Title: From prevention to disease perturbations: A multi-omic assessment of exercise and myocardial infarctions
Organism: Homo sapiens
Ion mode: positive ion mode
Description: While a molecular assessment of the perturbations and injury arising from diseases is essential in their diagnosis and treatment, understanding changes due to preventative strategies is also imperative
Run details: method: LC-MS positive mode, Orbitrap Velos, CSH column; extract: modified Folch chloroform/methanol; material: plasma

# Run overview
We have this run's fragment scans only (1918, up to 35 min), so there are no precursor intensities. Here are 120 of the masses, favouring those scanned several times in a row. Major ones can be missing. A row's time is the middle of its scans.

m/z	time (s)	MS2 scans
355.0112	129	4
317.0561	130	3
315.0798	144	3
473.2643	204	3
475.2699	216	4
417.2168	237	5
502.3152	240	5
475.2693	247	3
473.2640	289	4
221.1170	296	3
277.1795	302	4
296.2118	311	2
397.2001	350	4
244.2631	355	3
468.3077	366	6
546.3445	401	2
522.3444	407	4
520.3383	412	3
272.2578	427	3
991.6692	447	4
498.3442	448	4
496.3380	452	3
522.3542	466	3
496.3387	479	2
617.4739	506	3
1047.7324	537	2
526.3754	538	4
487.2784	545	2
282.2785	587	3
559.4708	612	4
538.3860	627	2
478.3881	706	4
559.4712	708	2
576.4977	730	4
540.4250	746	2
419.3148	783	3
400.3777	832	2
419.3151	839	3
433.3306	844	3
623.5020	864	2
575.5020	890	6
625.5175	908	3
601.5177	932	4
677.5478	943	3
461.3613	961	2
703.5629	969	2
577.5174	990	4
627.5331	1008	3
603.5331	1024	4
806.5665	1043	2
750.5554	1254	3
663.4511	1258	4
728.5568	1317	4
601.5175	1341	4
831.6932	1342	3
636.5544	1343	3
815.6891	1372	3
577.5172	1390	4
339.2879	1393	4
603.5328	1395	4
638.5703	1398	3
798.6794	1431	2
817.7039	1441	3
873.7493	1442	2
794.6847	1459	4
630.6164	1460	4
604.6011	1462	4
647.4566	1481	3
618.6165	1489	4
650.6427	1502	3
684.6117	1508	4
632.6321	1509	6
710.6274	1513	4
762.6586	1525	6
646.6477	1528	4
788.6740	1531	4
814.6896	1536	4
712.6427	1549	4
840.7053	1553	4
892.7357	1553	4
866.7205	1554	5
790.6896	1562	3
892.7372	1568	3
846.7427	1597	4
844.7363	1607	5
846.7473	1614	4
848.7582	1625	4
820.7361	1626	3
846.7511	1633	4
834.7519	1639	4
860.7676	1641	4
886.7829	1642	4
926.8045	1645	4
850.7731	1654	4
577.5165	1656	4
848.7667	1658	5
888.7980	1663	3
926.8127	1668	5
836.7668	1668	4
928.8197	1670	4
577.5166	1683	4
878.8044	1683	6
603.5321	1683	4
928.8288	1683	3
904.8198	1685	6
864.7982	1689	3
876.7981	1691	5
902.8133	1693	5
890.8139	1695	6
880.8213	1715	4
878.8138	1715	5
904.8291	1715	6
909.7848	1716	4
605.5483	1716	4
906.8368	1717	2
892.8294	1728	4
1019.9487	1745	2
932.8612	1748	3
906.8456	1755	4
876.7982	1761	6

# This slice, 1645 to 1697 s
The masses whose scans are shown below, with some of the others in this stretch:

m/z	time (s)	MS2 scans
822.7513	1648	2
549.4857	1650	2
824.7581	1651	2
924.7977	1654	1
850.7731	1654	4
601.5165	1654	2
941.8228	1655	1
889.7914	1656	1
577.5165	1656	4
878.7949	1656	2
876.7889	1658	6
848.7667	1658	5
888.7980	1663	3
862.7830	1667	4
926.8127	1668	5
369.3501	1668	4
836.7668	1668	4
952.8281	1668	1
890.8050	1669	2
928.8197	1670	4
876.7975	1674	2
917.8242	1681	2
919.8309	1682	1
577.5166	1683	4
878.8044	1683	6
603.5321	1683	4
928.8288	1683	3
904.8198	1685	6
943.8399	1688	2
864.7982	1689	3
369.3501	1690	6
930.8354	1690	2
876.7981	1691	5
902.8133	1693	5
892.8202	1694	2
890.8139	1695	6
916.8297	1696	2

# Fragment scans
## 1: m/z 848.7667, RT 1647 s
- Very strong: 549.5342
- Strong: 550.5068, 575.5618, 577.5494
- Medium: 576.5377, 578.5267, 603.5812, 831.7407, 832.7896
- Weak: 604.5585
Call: Best ion formula, uncertain: C53H102NO6+. This scan alone may not settle the call.

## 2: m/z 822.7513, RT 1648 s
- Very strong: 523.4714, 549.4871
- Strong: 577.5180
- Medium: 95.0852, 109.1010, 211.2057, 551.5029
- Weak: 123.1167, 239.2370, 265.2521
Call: triacylglycerol; TG 48:1; C51H96O6; [M+NH4]+.
Annotated peaks: m/z 95.0852 C7H11+ | m/z 109.1010 C8H13+ | m/z 123.1167 C9H15+ | m/z 211.2057 C14H27O+ | m/z 239.2370 C16H31O+ | m/z 265.2521 C18H33O+ | m/z 523.4714 C33H63O4+ | m/z 549.4871 C35H65O4+ | m/z 551.5029 C35H67O4+ | m/z 577.5180 C37H69O4+

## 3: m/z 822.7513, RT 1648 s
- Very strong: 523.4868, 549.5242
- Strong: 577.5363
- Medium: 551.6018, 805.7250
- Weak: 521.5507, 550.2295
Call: Best ion formula, uncertain: C51H100NO6+.

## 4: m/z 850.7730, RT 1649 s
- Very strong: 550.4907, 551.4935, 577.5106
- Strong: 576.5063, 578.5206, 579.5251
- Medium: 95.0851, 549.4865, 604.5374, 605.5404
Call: Best ion formula, uncertain: C53H102NO6+. The selected precursor is its M+2 isotope peak.

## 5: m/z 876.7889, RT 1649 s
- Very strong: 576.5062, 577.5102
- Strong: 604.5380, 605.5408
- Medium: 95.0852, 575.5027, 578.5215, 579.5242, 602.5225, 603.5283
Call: Ion formula C55H104NO6+; adduct and structure open. The selected precursor is its M+2 isotope peak.

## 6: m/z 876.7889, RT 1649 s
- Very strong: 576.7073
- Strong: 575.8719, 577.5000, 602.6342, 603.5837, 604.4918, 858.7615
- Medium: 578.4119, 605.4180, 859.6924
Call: Best ion formula, uncertain: C55H104NO6+. The selected precursor is its M+2 isotope peak.

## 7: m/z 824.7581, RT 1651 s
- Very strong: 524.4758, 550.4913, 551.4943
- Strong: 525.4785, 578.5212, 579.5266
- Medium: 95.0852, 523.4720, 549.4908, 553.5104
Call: Best ion formula, uncertain: C51H100NO6+. The selected precursor is its M+2 isotope peak.

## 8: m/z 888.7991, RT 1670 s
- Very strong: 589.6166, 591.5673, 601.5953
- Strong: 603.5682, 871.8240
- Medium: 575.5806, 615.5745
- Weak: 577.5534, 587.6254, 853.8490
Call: Ion formula C56H106NO6+; adduct and structure open. This scan alone may not settle the call.

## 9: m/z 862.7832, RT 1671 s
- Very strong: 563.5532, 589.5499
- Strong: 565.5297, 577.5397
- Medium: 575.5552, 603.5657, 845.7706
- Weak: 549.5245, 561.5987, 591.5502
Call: Ion formula C54H104NO6+; adduct and structure open. This scan alone may not settle the call.

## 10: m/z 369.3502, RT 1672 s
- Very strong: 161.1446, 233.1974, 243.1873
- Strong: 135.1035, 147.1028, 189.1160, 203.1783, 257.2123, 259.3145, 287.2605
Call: Best ion formula, uncertain: C27H45+. This scan alone may not settle the call. Much of the strong signal is not assigned to this ion.

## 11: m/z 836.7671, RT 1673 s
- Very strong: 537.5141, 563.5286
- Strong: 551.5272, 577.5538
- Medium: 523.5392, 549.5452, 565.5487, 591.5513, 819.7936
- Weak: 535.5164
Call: Ion formula C52H102NO6+; adduct and structure open. This scan alone may not settle the call. (p = 0.96).
Annotated peaks: m/z 577.5538 C38H73O3+

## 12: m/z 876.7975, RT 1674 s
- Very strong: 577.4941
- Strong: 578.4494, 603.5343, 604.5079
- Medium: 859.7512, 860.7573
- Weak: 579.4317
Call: Best ion formula, uncertain: C55H106NO6+.

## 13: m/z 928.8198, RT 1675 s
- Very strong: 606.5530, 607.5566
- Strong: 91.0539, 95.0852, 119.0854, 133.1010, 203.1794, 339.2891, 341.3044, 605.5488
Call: Best ion formula, uncertain: C59H108NO6+. The selected precursor is its M+2 isotope peak. (p = 0.89)

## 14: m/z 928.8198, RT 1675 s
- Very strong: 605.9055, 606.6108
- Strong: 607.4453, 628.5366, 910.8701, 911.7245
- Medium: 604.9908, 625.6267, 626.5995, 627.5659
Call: Best ion formula, uncertain: C59H108NO6+. The selected precursor is its M+2 isotope peak.

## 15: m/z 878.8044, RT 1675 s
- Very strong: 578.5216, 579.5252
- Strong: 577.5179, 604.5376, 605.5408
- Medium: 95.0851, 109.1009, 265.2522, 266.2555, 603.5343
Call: Ion formula C55H106NO6+; adduct and structure open. The selected precursor is its M+2 isotope peak.

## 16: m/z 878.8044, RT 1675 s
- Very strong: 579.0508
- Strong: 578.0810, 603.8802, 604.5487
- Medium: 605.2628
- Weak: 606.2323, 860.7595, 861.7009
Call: Best ion formula, uncertain: C55H106NO6+. The selected precursor is its M+2 isotope peak.

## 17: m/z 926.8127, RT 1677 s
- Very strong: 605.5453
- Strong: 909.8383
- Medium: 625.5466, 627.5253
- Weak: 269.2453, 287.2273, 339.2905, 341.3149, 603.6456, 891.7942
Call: Ion formula C59H108NO6+; adduct and structure open.

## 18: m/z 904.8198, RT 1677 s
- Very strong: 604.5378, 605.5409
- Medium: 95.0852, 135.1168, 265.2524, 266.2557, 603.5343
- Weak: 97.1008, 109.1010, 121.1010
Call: Best ion formula, uncertain: C57H108NO6+. The selected precursor is its M+2 isotope peak.

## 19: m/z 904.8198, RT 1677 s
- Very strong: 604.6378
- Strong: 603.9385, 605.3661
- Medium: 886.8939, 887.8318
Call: Best ion formula, uncertain: C57H108NO6+. The selected precursor is its M+2 isotope peak.

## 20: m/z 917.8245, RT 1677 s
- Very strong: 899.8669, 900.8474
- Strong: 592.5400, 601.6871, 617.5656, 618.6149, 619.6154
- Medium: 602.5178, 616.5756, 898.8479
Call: Best ion formula, uncertain: C57H109N2O6+. Another ion of the same compound would help confirm this.

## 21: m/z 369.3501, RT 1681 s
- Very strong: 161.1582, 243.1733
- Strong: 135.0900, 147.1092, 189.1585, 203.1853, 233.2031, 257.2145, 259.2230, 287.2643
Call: Ion formula C27H45+; adduct and structure open. This scan alone may not settle the call. Much of the strong signal is not assigned to this ion.

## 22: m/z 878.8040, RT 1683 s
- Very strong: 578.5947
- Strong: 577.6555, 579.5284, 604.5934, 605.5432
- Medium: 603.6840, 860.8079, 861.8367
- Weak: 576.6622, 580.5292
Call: Best ion formula, uncertain: C55H106NO6+. The selected precursor is its M+2 isotope peak.

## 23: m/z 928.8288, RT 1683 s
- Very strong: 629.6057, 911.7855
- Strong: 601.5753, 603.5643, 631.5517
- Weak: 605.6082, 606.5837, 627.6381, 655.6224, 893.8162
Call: Best ion formula, uncertain: C59H110NO6+. (p = 0.80).
Annotated peaks: m/z 601.5753 C37H77O5+ | m/z 606.5837 C39H76NO3+ | m/z 629.6057 C39H81O5+ | m/z 631.5517 C40H73NO4+• | m/z 655.6224 C41H83O5+

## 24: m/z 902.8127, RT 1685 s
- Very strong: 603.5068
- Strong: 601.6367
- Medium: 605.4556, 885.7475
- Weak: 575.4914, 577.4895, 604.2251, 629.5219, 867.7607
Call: Ion formula C57H108NO6+; adduct and structure open. This scan alone may not settle the call. Much of the strong signal is not assigned to this ion.

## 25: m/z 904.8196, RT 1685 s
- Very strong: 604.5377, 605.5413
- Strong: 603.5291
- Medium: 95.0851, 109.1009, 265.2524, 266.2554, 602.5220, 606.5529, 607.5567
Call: Best ion formula, uncertain: C57H108NO6+. The selected precursor is its M+2 isotope peak.

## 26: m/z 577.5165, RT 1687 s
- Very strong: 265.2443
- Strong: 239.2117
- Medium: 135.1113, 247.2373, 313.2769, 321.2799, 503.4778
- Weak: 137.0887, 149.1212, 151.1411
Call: Ion formula C37H69O4+; adduct and structure open. This scan alone may not settle the call.

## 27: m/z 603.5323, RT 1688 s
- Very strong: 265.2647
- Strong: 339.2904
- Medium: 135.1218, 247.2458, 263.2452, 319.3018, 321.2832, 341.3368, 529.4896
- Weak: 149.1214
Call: Ion formula C39H71O4+; adduct and structure open. Much of the strong signal is not assigned to this ion.

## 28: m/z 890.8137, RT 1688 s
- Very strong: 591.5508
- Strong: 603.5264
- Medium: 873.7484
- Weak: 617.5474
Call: Ion formula C56H108NO6+; adduct and structure open.

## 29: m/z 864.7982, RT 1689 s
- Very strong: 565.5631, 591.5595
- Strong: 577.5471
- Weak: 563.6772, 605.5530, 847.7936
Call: Ion formula C54H106NO6+; adduct and structure open. This scan alone may not settle the call.

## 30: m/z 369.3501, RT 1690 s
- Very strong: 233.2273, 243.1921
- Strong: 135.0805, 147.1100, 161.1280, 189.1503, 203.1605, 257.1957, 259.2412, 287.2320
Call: Best ion formula, uncertain: C27H45+. This scan alone may not settle the call. Much of the strong signal is not assigned to this ion.

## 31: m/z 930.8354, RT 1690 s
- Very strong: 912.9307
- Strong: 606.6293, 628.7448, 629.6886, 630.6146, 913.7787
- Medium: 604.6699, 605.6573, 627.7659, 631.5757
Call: Ion formula C59H110NO6+; adduct and structure open. The selected precursor is its M+2 isotope peak.

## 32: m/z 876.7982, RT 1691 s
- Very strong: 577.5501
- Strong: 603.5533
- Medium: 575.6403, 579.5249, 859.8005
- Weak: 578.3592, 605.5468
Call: Ion formula C55H106NO6+; adduct and structure open. This scan alone may not settle the call.

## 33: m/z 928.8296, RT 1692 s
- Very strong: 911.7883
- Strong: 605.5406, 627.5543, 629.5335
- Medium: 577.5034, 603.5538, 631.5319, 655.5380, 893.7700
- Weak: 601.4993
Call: Ion formula C59H110NO6+; adduct and structure open.

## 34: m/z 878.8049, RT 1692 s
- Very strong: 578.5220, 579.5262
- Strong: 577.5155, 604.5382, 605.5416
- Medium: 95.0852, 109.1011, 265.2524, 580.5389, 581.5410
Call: Ion formula C55H106NO6+; adduct and structure open. The selected precursor is its M+2 isotope peak.

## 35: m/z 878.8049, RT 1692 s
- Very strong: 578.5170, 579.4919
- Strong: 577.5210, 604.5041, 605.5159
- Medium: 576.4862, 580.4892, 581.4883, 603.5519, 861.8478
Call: Best ion formula, uncertain: C55H106NO6+. The selected precursor is its M+2 isotope peak.

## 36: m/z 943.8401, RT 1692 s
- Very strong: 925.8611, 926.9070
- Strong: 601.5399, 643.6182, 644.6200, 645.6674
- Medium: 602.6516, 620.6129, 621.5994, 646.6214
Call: Best ion formula, uncertain: C59H111N2O6+. Another ion of the same compound would help confirm this.

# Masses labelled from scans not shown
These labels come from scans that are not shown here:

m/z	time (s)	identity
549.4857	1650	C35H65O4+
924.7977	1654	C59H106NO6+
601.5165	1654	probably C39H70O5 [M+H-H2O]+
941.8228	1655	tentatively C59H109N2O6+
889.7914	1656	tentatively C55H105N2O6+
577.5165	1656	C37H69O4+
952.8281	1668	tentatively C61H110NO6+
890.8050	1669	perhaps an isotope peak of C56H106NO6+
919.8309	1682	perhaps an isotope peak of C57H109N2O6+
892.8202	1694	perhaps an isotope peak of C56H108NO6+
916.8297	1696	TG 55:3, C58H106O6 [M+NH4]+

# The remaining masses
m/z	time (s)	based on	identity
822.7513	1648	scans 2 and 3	TG 48:1, C51H96O6 [M+NH4]+
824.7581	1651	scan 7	perhaps an isotope peak of C51H100NO6+
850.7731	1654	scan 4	perhaps an isotope peak of C53H102NO6+
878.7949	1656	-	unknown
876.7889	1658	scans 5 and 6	perhaps an isotope peak of C55H104NO6+
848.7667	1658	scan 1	tentatively C53H102NO6+
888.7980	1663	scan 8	probably C56H106NO6+
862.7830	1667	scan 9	probably C54H104NO6+
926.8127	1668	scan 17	probably C59H108NO6+
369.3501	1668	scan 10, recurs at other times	tentatively C27H45+ (the spectrum may be mixed) (perhaps background, or a peak's tail)
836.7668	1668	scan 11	probably C52H102NO6+
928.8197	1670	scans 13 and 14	perhaps an isotope peak of C59H108NO6+
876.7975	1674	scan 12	tentatively C55H106NO6+
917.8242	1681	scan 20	tentatively C57H109N2O6+
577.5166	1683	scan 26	probably C37H69O4+
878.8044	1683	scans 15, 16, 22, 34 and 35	perhaps an isotope peak of C55H106NO6+
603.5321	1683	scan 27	probably C39H71O4+ (the spectrum may be mixed)
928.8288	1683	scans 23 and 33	tentatively C59H110NO6+
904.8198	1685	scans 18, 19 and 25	perhaps an isotope peak of C57H108NO6+
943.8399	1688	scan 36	tentatively C59H111N2O6+
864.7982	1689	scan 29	probably C54H106NO6+
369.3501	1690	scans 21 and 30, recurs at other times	probably C27H45+ (the spectrum may be mixed) (perhaps background, or a peak's tail)
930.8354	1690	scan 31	perhaps an isotope peak of C59H110NO6+
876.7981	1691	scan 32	probably C55H106NO6+
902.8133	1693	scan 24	probably C57H108NO6+ (the spectrum may be mixed)
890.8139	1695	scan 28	probably C56H108NO6+